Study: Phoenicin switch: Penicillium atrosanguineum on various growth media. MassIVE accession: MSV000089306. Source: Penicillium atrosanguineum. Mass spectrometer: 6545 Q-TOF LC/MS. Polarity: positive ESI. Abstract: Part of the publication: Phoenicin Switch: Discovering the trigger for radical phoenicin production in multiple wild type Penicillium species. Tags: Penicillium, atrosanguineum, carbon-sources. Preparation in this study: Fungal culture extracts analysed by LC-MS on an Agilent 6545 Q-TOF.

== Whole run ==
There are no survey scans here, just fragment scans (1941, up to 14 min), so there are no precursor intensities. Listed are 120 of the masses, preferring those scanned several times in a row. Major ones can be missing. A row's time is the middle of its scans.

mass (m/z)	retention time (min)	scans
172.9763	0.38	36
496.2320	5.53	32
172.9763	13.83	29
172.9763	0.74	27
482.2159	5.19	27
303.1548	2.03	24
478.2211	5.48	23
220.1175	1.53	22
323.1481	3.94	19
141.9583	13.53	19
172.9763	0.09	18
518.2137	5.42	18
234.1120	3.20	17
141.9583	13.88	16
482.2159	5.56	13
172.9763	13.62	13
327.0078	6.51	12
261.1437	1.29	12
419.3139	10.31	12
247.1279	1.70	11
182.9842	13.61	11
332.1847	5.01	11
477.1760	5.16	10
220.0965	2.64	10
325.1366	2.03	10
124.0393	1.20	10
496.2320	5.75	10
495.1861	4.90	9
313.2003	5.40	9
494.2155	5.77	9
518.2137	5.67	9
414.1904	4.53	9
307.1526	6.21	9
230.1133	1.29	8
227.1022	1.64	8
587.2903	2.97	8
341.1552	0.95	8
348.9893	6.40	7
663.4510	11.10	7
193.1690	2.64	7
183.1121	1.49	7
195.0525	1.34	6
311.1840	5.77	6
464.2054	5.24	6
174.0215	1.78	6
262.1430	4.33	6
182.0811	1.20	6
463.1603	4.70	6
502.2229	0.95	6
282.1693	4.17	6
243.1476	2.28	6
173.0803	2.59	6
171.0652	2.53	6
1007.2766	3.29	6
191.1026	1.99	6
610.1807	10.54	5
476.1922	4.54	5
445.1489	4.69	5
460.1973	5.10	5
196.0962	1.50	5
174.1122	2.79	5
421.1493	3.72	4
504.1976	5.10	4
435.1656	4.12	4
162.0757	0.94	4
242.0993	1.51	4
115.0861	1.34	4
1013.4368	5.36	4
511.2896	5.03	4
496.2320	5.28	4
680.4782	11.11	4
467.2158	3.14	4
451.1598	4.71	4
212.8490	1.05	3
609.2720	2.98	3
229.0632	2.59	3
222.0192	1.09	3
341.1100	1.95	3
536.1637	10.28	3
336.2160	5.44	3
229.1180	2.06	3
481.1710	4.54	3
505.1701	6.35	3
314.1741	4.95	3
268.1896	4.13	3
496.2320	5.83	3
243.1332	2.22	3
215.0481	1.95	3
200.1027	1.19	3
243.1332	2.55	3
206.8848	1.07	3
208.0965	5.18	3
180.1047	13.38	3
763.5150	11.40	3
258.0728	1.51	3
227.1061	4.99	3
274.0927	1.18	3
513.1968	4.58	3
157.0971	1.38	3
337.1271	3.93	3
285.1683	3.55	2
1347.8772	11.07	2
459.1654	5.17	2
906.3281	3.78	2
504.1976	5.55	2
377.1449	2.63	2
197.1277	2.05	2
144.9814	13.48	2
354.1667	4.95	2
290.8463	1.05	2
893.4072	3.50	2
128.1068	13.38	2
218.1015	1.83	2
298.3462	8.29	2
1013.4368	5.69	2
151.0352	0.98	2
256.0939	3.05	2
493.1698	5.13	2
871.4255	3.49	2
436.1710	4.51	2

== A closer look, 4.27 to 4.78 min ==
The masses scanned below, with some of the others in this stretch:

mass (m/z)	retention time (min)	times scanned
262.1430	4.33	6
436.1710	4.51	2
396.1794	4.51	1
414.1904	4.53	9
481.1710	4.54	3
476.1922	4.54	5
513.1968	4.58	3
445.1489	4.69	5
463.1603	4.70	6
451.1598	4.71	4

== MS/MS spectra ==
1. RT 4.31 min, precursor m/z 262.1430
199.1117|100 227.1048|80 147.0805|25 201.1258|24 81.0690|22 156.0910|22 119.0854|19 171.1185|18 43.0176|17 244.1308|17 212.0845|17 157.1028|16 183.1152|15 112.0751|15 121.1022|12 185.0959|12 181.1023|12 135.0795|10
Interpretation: The ion is C15H20NO3+. Confidence 1.00.
Peak formulas, by exact mass:
m/z 227.1048 C15H15O2+ (loss of H2O + NH3)
m/z 201.1258 C14H17O+ (loss of CH3NO2)
m/z 199.1117 C14H15O+ (loss of CH5NO2)
m/z 185.0959 C13H13O+ (loss of C2H7NO2)
m/z 147.0805 C10H11O+
m/z 135.0795 C9H11O+
m/z 119.0854 C9H11+
m/z 112.0751 C6H10NO+
m/z 81.0690 C6H9+
m/z 43.0176 C2H3O+

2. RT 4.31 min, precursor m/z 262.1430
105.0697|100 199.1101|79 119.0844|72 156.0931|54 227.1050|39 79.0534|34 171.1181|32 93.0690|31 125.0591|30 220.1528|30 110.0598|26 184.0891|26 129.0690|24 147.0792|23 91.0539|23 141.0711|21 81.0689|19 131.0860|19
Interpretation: The ion is C15H20NO3+. Confidence 0.99.
Peak formulas, by exact mass:
m/z 227.1050 C15H15O2+ (loss of H2O + NH3)
m/z 199.1101 C14H15O+ (loss of CH5NO2)
m/z 184.0891 C13H12O+•
m/z 156.0931 C12H12+•
m/z 147.0792 C10H11O+
m/z 131.0860 C10H11+
m/z 129.0690 C10H9+
m/z 125.0591 C7H9O2+
m/z 119.0844 C9H11+
m/z 110.0598 C6H8NO+
m/z 105.0697 C8H9+
m/z 93.0690 C7H9+
m/z 91.0539 C7H7+
m/z 81.0689 C6H9+
m/z 79.0534 C6H7+
Possible structures for C15H19NO3 [M+H]+ (probability):
CC1=C2CC3(C)C(C=CC(=O)C3C)CC2(N)OC1=O (in silico): 0.11
not listed: 0.89

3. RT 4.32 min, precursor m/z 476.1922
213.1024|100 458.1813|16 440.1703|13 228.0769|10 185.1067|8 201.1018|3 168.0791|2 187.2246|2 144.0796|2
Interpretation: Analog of Scequinadoline I (CC(C)C1(O)NC(=O)C(CC2(O)c3ccccc3N3C(=O)C(C)(C)NC32)n2c1nc1ccccc1c2=O); mass difference -28.0313, -C2H4. 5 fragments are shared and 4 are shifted. So [M+H]+ of C25H25N5O5. The formula is firmer than the structure.
Peak formulas, by exact mass:
m/z 458.1813 C25H24N5O4+ (loss of H2O)
m/z 440.1703 C25H22N5O3+ (loss of 2 H2O)
m/z 228.0769 C12H10N3O2+
m/z 213.1024 C13H13N2O+
m/z 201.1018 C12H13N2O+
m/z 185.1067 C12H13N2+
m/z 144.0796 C10H10N+

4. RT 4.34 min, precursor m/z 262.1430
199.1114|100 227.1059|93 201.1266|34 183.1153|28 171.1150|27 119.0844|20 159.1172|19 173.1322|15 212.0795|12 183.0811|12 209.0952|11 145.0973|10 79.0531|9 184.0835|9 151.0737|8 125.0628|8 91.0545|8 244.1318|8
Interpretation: The ion is C15H20NO3+. Confidence 1.00.
Peak formulas, by exact mass:
m/z 244.1318 C15H18NO2+ (loss of H2O)
m/z 227.1059 C15H15O2+ (loss of H2O + NH3)
m/z 209.0952 C15H13O+ (loss of 2 H2O + NH3)
m/z 201.1266 C14H17O+ (loss of CH3NO2)
m/z 199.1114 C14H15O+ (loss of CH5NO2)
m/z 183.1153 C14H15+ (loss of CH5NO3)
m/z 183.0811 C13H11O+
m/z 173.1322 C13H17+ (loss of C2H3NO3)
m/z 159.1172 C12H15+
m/z 119.0844 C9H11+
m/z 91.0545 C7H7+
m/z 79.0531 C6H7+

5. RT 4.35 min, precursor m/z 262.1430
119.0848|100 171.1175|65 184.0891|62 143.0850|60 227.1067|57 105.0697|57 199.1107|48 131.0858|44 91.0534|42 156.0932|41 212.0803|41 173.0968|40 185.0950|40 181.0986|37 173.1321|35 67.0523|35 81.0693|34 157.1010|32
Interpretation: The ion is C15H20NO3+. Confidence 0.99.
Peak formulas, by exact mass:
m/z 227.1067 C15H15O2+ (loss of H2O + NH3)
m/z 199.1107 C14H15O+ (loss of CH5NO2)
m/z 185.0950 C13H13O+ (loss of C2H7NO2)
m/z 184.0891 C13H12O+•
m/z 173.1321 C13H17+ (loss of C2H3NO3)
m/z 173.0968 C12H13O+ (loss of C3H7NO2)
m/z 171.1175 C13H15+ (loss of C2H5NO3)
m/z 157.1010 C12H13+
m/z 156.0932 C12H12+•
m/z 143.0850 C11H11+
m/z 131.0858 C10H11+
m/z 119.0848 C9H11+
m/z 105.0697 C8H9+
m/z 91.0534 C7H7+
m/z 81.0693 C6H9+

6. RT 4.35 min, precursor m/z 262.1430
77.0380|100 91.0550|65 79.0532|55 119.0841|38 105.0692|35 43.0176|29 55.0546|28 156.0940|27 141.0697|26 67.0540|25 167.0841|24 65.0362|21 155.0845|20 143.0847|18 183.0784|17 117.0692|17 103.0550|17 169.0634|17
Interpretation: The ion is C15H20NO3+. Confidence 0.99.
Peak formulas, by exact mass:
m/z 169.0634 C12H9O+
m/z 156.0940 C12H12+•
m/z 155.0845 C12H11+
m/z 143.0847 C11H11+
m/z 141.0697 C11H9+
m/z 117.0692 C9H9+
m/z 105.0692 C8H9+
m/z 103.0550 C8H7+
m/z 91.0550 C7H7+
m/z 79.0532 C6H7+
m/z 77.0380 C6H5+
m/z 67.0540 C5H7+
m/z 55.0546 C4H7+
m/z 43.0176 C2H3O+

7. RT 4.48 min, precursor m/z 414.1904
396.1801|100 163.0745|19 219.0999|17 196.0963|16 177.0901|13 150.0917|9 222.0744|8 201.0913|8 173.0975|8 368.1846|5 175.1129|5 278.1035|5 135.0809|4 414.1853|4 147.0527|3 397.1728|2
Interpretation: C23H28NO6+; most likely C23H27NO6 as [M+H]+. No structure assigned. Confidence 0.90.
Peak formulas, by exact mass:
m/z 396.1801 C23H26NO5+ (loss of H2O)
m/z 368.1846 C22H26NO4+ (loss of CH2O2)
m/z 278.1035 C14H16NO5+
m/z 222.0744 C11H12NO4+
m/z 219.0999 C13H15O3+
m/z 201.0913 C13H13O2+
m/z 196.0963 C10H14NO3+
m/z 177.0901 C11H13O2+
m/z 163.0745 C10H11O2+
m/z 150.0917 C9H12NO+
m/z 135.0809 C9H11O+

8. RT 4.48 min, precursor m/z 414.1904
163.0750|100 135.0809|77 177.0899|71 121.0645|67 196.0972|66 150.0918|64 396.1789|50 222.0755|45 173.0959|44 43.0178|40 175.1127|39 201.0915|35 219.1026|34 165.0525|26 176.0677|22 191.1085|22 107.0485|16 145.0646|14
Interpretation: C23H28NO6+; most likely C23H27NO6 as [M+H]+. No structure assigned. Confidence 0.92.
Peak formulas, by exact mass:
m/z 396.1789 C23H26NO5+ (loss of H2O)
m/z 222.0755 C11H12NO4+
m/z 219.1026 C13H15O3+
m/z 201.0915 C13H13O2+
m/z 196.0972 C10H14NO3+
m/z 177.0899 C11H13O2+
m/z 173.0959 C12H13O+
m/z 163.0750 C10H11O2+
m/z 150.0918 C9H12NO+
m/z 145.0646 C10H9O+
m/z 135.0809 C9H11O+
m/z 121.0645 C8H9O+
m/z 107.0485 C7H7O+
m/z 43.0178 C2H3O+

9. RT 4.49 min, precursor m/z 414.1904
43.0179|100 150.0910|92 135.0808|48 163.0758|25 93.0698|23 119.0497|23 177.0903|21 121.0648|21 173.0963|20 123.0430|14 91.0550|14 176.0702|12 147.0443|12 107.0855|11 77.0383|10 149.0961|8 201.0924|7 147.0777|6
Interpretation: C23H28NO6+; most likely C23H27NO6 as [M+H]+. No structure assigned. Confidence 0.93. Class: Carboxylic acids and derivatives.
Peak formulas, by exact mass:
m/z 177.0903 C11H13O2+
m/z 176.0702 C10H10NO2+
m/z 173.0963 C12H13O+
m/z 163.0758 C10H11O2+
m/z 150.0910 C9H12NO+
m/z 149.0961 C10H13O+
m/z 147.0443 C9H7O2+
m/z 135.0808 C9H11O+
m/z 123.0430 C7H7O2+
m/z 121.0648 C8H9O+
m/z 119.0497 C8H7O+
m/z 107.0855 C8H11+
m/z 93.0698 C7H9+
m/z 91.0550 C7H7+
m/z 77.0383 C6H5+
m/z 43.0179 C2H3O+

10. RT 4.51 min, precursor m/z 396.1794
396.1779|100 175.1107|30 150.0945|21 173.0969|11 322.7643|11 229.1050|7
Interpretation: Elutes with scan 7, and together they fit one molecule, C23H27NO6, as [M+H]+ there and [M+H-H2O]+ here. That would make the ion C23H26NO5+.
Peak formulas, by exact mass:
m/z 396.1779 C23H26NO5+ (precursor)
m/z 175.1107 C12H15O+
m/z 173.0969 C12H13O+

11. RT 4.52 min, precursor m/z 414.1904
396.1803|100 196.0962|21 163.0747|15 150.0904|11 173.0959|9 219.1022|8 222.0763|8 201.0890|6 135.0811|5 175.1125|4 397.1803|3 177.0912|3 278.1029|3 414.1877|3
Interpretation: C23H28NO6+; most likely C23H27NO6 as [M+H]+. No structure assigned. Confidence 0.90.
Peak formulas, by exact mass:
m/z 414.1877 C23H28NO6+ (precursor)
m/z 396.1803 C23H26NO5+ (loss of H2O)
m/z 222.0763 C11H12NO4+
m/z 219.1022 C13H15O3+
m/z 196.0962 C10H14NO3+
m/z 173.0959 C12H13O+
m/z 163.0747 C10H11O2+
m/z 150.0904 C9H12NO+
m/z 135.0811 C9H11O+

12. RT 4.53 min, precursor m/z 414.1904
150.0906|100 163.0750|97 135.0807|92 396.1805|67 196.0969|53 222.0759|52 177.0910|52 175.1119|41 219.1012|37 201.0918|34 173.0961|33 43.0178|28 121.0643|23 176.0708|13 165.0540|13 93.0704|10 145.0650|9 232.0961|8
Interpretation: C23H28NO6+; most likely C23H27NO6 as [M+H]+. No structure assigned. Confidence 0.94.
Peak formulas, by exact mass:
m/z 396.1805 C23H26NO5+ (loss of H2O)
m/z 232.0961 C13H14NO3+
m/z 222.0759 C11H12NO4+
m/z 219.1012 C13H15O3+
m/z 201.0918 C13H13O2+
m/z 196.0969 C10H14NO3+
m/z 177.0910 C11H13O2+
m/z 176.0708 C10H10NO2+
m/z 175.1119 C12H15O+
m/z 173.0961 C12H13O+
m/z 165.0540 C9H9O3+
m/z 163.0750 C10H11O2+
m/z 150.0906 C9H12NO+
m/z 145.0650 C10H9O+
m/z 135.0807 C9H11O+
m/z 121.0643 C8H9O+
m/z 93.0704 C7H9+
m/z 43.0178 C2H3O+

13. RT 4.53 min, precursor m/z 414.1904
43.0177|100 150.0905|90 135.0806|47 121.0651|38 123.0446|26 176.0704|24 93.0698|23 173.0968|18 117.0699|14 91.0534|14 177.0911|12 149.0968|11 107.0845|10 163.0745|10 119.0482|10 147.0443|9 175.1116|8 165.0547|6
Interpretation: C23H28NO6+; most likely C23H27NO6 as [M+H]+. No structure assigned. Confidence 0.93. Class: Carboxylic acids and derivatives.
Peak formulas, by exact mass:
m/z 177.0911 C11H13O2+
m/z 176.0704 C10H10NO2+
m/z 175.1116 C12H15O+
m/z 173.0968 C12H13O+
m/z 165.0547 C9H9O3+
m/z 163.0745 C10H11O2+
m/z 150.0905 C9H12NO+
m/z 149.0968 C10H13O+
m/z 147.0443 C9H7O2+
m/z 135.0806 C9H11O+
m/z 123.0446 C7H7O2+
m/z 121.0651 C8H9O+
m/z 119.0482 C8H7O+
m/z 117.0699 C9H9+
m/z 107.0845 C8H11+
m/z 93.0698 C7H9+
m/z 91.0534 C7H7+
m/z 43.0177 C2H3O+

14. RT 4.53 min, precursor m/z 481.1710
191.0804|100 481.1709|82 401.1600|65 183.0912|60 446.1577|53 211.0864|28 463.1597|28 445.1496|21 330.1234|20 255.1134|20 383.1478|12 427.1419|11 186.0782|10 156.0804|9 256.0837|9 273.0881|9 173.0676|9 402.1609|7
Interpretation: C24H25N4O7+; most likely C24H24N4O7 as [M+H]+. No structure assigned. Confidence 0.91.
Peak formulas, by exact mass:
m/z 481.1709 C24H25N4O7+ (precursor)
m/z 463.1597 C24H23N4O6+ (loss of H2O)
m/z 446.1577 C24H22N4O5+•
m/z 445.1496 C24H21N4O5+ (loss of 2 H2O)
m/z 427.1419 C24H19N4O4+ (loss of 3 H2O)
m/z 330.1234 C20H16N3O2+
m/z 273.0881 C14H13N2O4+
m/z 255.1134 C15H15N2O2+
m/z 211.0864 C13H11N2O+
m/z 191.0804 C10H11N2O2+
m/z 186.0782 C11H10N2O+•
m/z 183.0912 C12H11N2+
m/z 173.0676 C5H9N4O3+
m/z 156.0804 C11H10N+
Possible structures for C24H24N4O7 [M+H]+ (probability):
CC(O)c1nc2ccccc2c(=O)n1C(CC1(O)c2ccccc2N2C(=O)C(C)N(O)C21)C(=O)O (in silico): 0.10
not listed: 0.90

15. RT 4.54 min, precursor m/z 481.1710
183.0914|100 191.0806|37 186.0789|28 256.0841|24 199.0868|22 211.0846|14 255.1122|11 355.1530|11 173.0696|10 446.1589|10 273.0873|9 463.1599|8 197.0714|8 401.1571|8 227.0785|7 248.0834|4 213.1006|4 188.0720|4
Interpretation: C24H25N4O7+; most likely C24H24N4O7 as [M+H]+. No structure assigned. Confidence 0.90. Class: Carboxylic acids and derivatives.
Peak formulas, by exact mass:
m/z 463.1599 C24H23N4O6+ (loss of H2O)
m/z 273.0873 C14H13N2O4+
m/z 256.0841 C14H12N2O3+•
m/z 255.1122 C15H15N2O2+
m/z 213.1006 C13H13N2O+
m/z 211.0846 C10H13NO4+•
m/z 199.0868 C12H11N2O+
m/z 197.0714 C12H9N2O+
m/z 191.0806 C10H11N2O2+
m/z 186.0789 C11H10N2O+•
m/z 183.0914 C12H11N2+
m/z 173.0696 C10H9N2O+

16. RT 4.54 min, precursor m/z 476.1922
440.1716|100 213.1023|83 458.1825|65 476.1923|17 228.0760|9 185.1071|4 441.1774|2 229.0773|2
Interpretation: C25H26N5O5+; most likely C25H25N5O5 as [M+H]+. No structure assigned. Confidence 0.96. Class: Diazanaphthalenes.
Peak formulas, by exact mass:
m/z 476.1923 C25H26N5O5+ (precursor)
m/z 458.1825 C25H24N5O4+ (loss of H2O)
m/z 440.1716 C25H22N5O3+ (loss of 2 H2O)
m/z 228.0760 C12H10N3O2+
m/z 213.1023 C13H13N2O+
Possible structures for C25H25N5O5 [M+H]+ (probability):
CC1(C)NC2N(C1=O)c1ccccc1C2(O)CC1C(=O)NC(C)(O)c2nc3ccccc3c(=O)n21 (in silico): 0.19
not listed: 0.81

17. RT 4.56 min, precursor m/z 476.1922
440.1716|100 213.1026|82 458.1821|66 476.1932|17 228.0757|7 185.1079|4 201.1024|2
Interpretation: C25H26N5O5+; most likely C25H25N5O5 as [M+H]+. No structure assigned. Confidence 0.96. Class: Diazanaphthalenes.
Peak formulas, by exact mass:
m/z 476.1932 C25H26N5O5+ (precursor)
m/z 458.1821 C25H24N5O4+ (loss of H2O)
m/z 440.1716 C25H22N5O3+ (loss of 2 H2O)
m/z 228.0757 C12H10N3O2+
m/z 213.1026 C13H13N2O+
Possible structures for C25H25N5O5 [M+H]+ (probability):
CC1(C)NC2N(C1=O)c1ccccc1C2(O)CC1C(=O)NC(C)(O)c2nc3ccccc3c(=O)n21 (in silico): 0.19
not listed: 0.81

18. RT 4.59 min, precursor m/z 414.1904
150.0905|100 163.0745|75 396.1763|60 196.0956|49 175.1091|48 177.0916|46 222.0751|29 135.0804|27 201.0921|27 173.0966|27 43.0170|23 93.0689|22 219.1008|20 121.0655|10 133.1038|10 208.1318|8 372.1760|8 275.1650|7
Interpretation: C23H28NO6+; most likely C23H27NO6 as [M+H]+. No structure assigned. Confidence 0.93.
Peak formulas, by exact mass:
m/z 275.1650 C17H23O3+
m/z 222.0751 C11H12NO4+
m/z 219.1008 C13H15O3+
m/z 208.1318 C12H18NO2+
m/z 196.0956 C10H14NO3+
m/z 177.0916 C11H13O2+
m/z 173.0966 C12H13O+
m/z 163.0745 C10H11O2+
m/z 150.0905 C9H12NO+
m/z 135.0804 C9H11O+
m/z 121.0655 C8H9O+
m/z 93.0689 C7H9+
m/z 43.0170 C2H3O+

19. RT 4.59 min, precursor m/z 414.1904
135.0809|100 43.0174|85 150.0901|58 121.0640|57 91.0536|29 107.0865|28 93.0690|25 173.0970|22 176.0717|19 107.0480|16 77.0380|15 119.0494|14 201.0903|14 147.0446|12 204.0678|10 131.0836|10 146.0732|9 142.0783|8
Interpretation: C23H28NO6+; most likely C23H27NO6 as [M+H]+. No structure assigned. Confidence 0.92. Class: Carboxylic acids and derivatives.
Peak formulas, by exact mass:
m/z 201.0903 C13H13O2+
m/z 173.0970 C12H13O+
m/z 150.0901 C9H12NO+
m/z 147.0446 C9H7O2+
m/z 135.0809 C9H11O+
m/z 121.0640 C8H9O+
m/z 119.0494 C8H7O+
m/z 107.0480 C7H7O+
m/z 93.0690 C7H9+
m/z 91.0536 C7H7+
m/z 77.0380 C6H5+
m/z 43.0174 C2H3O+

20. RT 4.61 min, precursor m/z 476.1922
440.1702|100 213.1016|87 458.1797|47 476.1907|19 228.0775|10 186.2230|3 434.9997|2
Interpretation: C25H26N5O5+; most likely C25H25N5O5 as [M+H]+. No structure assigned. Confidence 0.96. Class: Diazanaphthalenes.
Peak formulas, by exact mass:
m/z 476.1907 C25H26N5O5+ (precursor)
m/z 458.1797 C25H24N5O4+ (loss of H2O)
m/z 440.1702 C25H22N5O3+ (loss of 2 H2O)
m/z 213.1016 C13H13N2O+
Possible structures for C25H25N5O5 [M+H]+ (probability):
CC1(C)NC2N(C1=O)c1ccccc1C2(O)CC1C(=O)NC(C)(O)c2nc3ccccc3c(=O)n21 (in silico): 0.19
not listed: 0.81

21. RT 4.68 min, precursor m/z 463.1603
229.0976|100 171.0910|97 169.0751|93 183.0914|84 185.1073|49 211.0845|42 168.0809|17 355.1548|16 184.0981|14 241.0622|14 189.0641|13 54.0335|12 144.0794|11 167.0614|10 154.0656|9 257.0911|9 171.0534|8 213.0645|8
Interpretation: C24H23N4O6+; most likely C24H22N4O6 as [M+H]+. No structure assigned. Confidence 0.96.
Peak formulas, by exact mass:
m/z 257.0911 C14H13N2O3+
m/z 229.0976 C13H13N2O2+
m/z 213.0645 C12H9N2O2+
m/z 211.0845 C10H13NO4+•
m/z 185.1073 C12H13N2+
m/z 184.0981 C12H12N2+•
m/z 183.0914 C12H11N2+
m/z 171.0910 C11H11N2+
m/z 169.0751 C11H9N2+
m/z 168.0809 C12H10N+
m/z 154.0656 C11H8N+
m/z 54.0335 C3H4N+

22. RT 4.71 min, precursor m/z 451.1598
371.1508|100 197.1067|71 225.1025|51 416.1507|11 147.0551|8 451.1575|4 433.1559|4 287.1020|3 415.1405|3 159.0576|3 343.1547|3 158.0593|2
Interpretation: Level 2: C23H22N4O6 | [M+H]+ | CC1(C)C(=O)N2c3ccccc3C(O)(CC(C(=O)O)n3cnc4ccccc4c3=O)C2N1O. (Diazanaphthalenes).
Peak formulas, by exact mass:
m/z 451.1575 C23H23N4O6+ (precursor)
m/z 415.1405 C23H19N4O4+ (loss of 2 H2O)
m/z 287.1020 C15H15N2O4+
m/z 225.1025 C14H13N2O+
m/z 197.1067 C13H13N2+
m/z 147.0551 C8H7N2O+ (piece *n1cnc2ccccc2c1=O)

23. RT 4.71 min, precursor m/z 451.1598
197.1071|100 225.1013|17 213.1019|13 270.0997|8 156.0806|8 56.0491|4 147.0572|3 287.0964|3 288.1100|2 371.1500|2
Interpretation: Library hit: CC1(C)C(=O)N2c3ccccc3C(O)(CC(C(=O)O)n3cnc4ccccc4c3=O)C2N1O; C23H22N4O6; [M+H]+. Class: Organoheterocyclic compounds > Diazanaphthalenes.
Peak formulas, by exact mass:
m/z 225.1013 C14H13N2O+
m/z 213.1019 C13H13N2O+
m/z 197.1071 C13H13N2+
m/z 156.0806 C11H10N+

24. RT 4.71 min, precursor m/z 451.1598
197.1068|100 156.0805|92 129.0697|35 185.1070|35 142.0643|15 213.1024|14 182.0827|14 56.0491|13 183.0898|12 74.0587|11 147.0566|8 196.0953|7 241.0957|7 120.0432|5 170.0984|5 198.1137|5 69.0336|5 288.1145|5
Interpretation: C23H22N4O6, [M+H]+, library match (level 2). SMILES CC1(C)C(=O)N2c3ccccc3C(O)(CC(C(=O)O)n3cnc4ccccc4c3=O)C2N1O. Class: Diazanaphthalenes.
Peak formulas, by exact mass:
m/z 241.0957 C14H13N2O2+
m/z 213.1024 C13H13N2O+
m/z 197.1068 C13H13N2+
m/z 185.1070 C12H13N2+
m/z 183.0898 C9H13NO3+•
m/z 182.0827 C12H10N2+•
m/z 156.0805 C11H10N+
m/z 142.0643 C10H8N+
m/z 129.0697 C10H9+
m/z 69.0336 C4H5O+
m/z 56.0491 C3H6N+

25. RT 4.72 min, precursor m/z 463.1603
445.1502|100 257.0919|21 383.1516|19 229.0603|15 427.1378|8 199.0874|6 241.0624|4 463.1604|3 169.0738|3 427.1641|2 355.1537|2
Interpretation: C24H23N4O6+; most likely C24H22N4O6 as [M+H]+. No structure assigned. Confidence 0.72.
Peak formulas, by exact mass:
m/z 463.1604 C24H23N4O6+ (precursor)
m/z 445.1502 C24H21N4O5+ (loss of H2O)
m/z 427.1378 C24H19N4O4+ (loss of 2 H2O)
m/z 383.1516 C23H19N4O2+ (loss of CH4O4)
m/z 257.0919 C14H13N2O3+
m/z 229.0603 C12H9N2O3+
m/z 199.0874 C12H11N2O+

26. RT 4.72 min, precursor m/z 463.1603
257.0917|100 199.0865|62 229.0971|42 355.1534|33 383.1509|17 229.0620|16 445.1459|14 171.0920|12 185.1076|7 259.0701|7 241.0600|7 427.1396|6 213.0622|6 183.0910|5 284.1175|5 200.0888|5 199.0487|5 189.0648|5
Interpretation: C24H23N4O6+; most likely C24H22N4O6 as [M+H]+. No structure assigned. Confidence 0.85.
Peak formulas, by exact mass:
m/z 427.1396 C24H19N4O4+ (loss of 2 H2O)
m/z 284.1175 C19H14N3+
m/z 259.0701 C13H11N2O4+
m/z 257.0917 C14H13N2O3+
m/z 241.0600 C13H9N2O3+
m/z 229.0971 C13H13N2O2+
m/z 229.0620 C12H9N2O3+
m/z 213.0622 C7H9N4O4+
m/z 199.0865 C12H11N2O+
m/z 199.0487 C11H7N2O2+
m/z 189.0648 C10H9N2O2+
m/z 185.1076 C12H13N2+
m/z 183.0910 C12H11N2+
m/z 171.0920 C11H11N2+
Possible structures for C24H22N4O6 [M+H]+ (probability):
CC(=O)c1nc2ccccc2c(=O)n1C(CC1(O)c2ccccc2N2C(=O)C(C)NC21)C(=O)O (in silico): 0.11
CC1NC2N(C1=O)c1ccccc1C21CC(n2c(C(O)CO)nc3ccccc3c2=O)C(=O)O1 (in silico): 0.06
not listed: 0.83

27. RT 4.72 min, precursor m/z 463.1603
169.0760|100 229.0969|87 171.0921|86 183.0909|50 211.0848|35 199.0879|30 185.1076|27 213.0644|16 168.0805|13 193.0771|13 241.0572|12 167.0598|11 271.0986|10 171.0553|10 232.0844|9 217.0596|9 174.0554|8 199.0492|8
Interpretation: C24H23N4O6+; most likely C24H22N4O6 as [M+H]+. No structure assigned. Confidence 0.95.
Peak formulas, by exact mass:
m/z 241.0572 C8H9N4O5+
m/z 229.0969 C13H13N2O2+
m/z 217.0596 C11H9N2O3+
m/z 213.0644 C12H9N2O2+
m/z 211.0848 C13H11N2O+
m/z 199.0492 C11H7N2O2+
m/z 185.1076 C12H13N2+
m/z 183.0909 C12H11N2+
m/z 174.0554 C10H8NO2+
m/z 171.0921 C11H11N2+
m/z 171.0553 C10H7N2O+
m/z 169.0760 C11H9N2+
m/z 168.0805 C12H10N+
m/z 167.0598 C11H7N2+

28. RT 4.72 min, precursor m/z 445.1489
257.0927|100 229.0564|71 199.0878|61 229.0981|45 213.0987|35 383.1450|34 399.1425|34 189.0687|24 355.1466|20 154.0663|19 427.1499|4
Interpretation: Comes out with scan 21, and together they fit one molecule, C24H22N4O6, as [M+H]+ there and [M+H-H2O]+ here. That would make the ion C24H21N4O5+.
Peak formulas, by exact mass:
m/z 399.1425 C23H19N4O3+ (loss of CH2O2)
m/z 257.0927 C14H13N2O3+
m/z 229.0981 C13H13N2O2+
m/z 229.0564 C7H9N4O5+
m/z 213.0987 C8H13N4O3+
m/z 189.0687 C15H9+

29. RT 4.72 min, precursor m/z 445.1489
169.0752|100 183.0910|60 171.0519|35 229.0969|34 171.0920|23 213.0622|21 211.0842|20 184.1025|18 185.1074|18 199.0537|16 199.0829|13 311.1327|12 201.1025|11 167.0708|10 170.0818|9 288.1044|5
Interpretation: Comes out with scan 21, and the two masses fit one molecule, C24H22N4O6, as [M+H]+ there and [M+H-H2O]+ here. The ion is then C24H21N4O5+.
Peak formulas, by exact mass:
m/z 229.0969 C13H13N2O2+
m/z 213.0622 C7H9N4O4+
m/z 211.0842 C10H13NO4+•
m/z 201.1025 C12H13N2O+
m/z 199.0829 C7H11N4O3+
m/z 185.1074 C12H13N2+
m/z 183.0910 C12H11N2+
m/z 171.0920 C11H11N2+
m/z 171.0519 C5H7N4O3+
m/z 170.0818 C8H12NO3+
m/z 169.0752 C11H9N2+
m/z 167.0708 C9H11O3+
Possible structures for C24H20N4O5 [M+H]+ (probability):
CC(=O)N1C(C)C(=O)N2c3ccccc3C3(CC(n4cnc5ccccc5c4=O)C(=O)O3)C21: 0.10
CC(=O)c1nc2ccccc2c(=O)n1C1CC2(OC1=O)c1ccccc1N1C(=O)C(C)NC12 (in silico): 0.07
not listed: 0.83

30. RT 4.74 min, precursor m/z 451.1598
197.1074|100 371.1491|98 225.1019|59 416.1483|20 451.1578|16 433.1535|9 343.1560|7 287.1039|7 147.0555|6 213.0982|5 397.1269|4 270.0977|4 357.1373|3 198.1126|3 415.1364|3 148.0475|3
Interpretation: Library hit: CC1(C)C(=O)N2c3ccccc3C(O)(CC(C(=O)O)n3cnc4ccccc4c3=O)C2N1O; C23H22N4O6; [M+H]+. Class: Diazanaphthalenes.
Peak formulas, by exact mass:
m/z 451.1578 C23H23N4O6+ (precursor)
m/z 416.1483 C23H20N4O4+•
m/z 397.1269 C23H17N4O3+ (loss of 3 H2O)
m/z 343.1560 C21H19N4O+
m/z 287.1039 C15H15N2O4+
m/z 270.0977 C12H16NO6+
m/z 225.1019 C14H13N2O+
m/z 213.0982 C8H13N4O3+
m/z 197.1074 C13H13N2+
m/z 147.0555 C8H7N2O+ (piece *n1cnc2ccccc2c1=O)

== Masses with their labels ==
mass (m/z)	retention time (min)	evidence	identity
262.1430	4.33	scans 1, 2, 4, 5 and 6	C15H20NO3+
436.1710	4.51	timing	probably [M+Na]+ of the molecule that gives 414.1904 (C23H27NO6)
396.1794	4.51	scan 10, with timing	probably [M+H-H2O]+ of the molecule that gives 414.1904 (C23H27NO6)
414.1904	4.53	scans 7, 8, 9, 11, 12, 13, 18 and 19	probably C23H27NO6 [M+H]+
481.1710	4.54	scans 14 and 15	probably C24H24N4O7 [M+H]+
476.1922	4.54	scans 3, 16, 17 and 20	probably C25H25N5O5 [M+H]+
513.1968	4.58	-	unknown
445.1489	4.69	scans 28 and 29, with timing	probably [M+H-H2O]+ of the molecule that gives 463.1603 (C24H22N4O6)
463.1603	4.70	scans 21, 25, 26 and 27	probably C24H22N4O6 [M+H]+
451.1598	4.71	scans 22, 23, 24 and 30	putatively CC1(C)C(=O)N2c3ccccc3C(O)(CC(C(=O)O)n3cnc4ccccc4c3=O)C2N1O, C23H22N4O6 [M+H]+

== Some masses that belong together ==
- At 4.53 min, 3 masses probably come from one molecule, C23H27NO6: 414.1904 [M+H]+, 436.1710 [M+Na]+ and 396.1794 [M+H-H2O]+.
- At 4.70 min, 2 masses probably come from one molecule, C24H22N4O6: 463.1603 [M+H]+ and 445.1489 [M+H-H2O]+.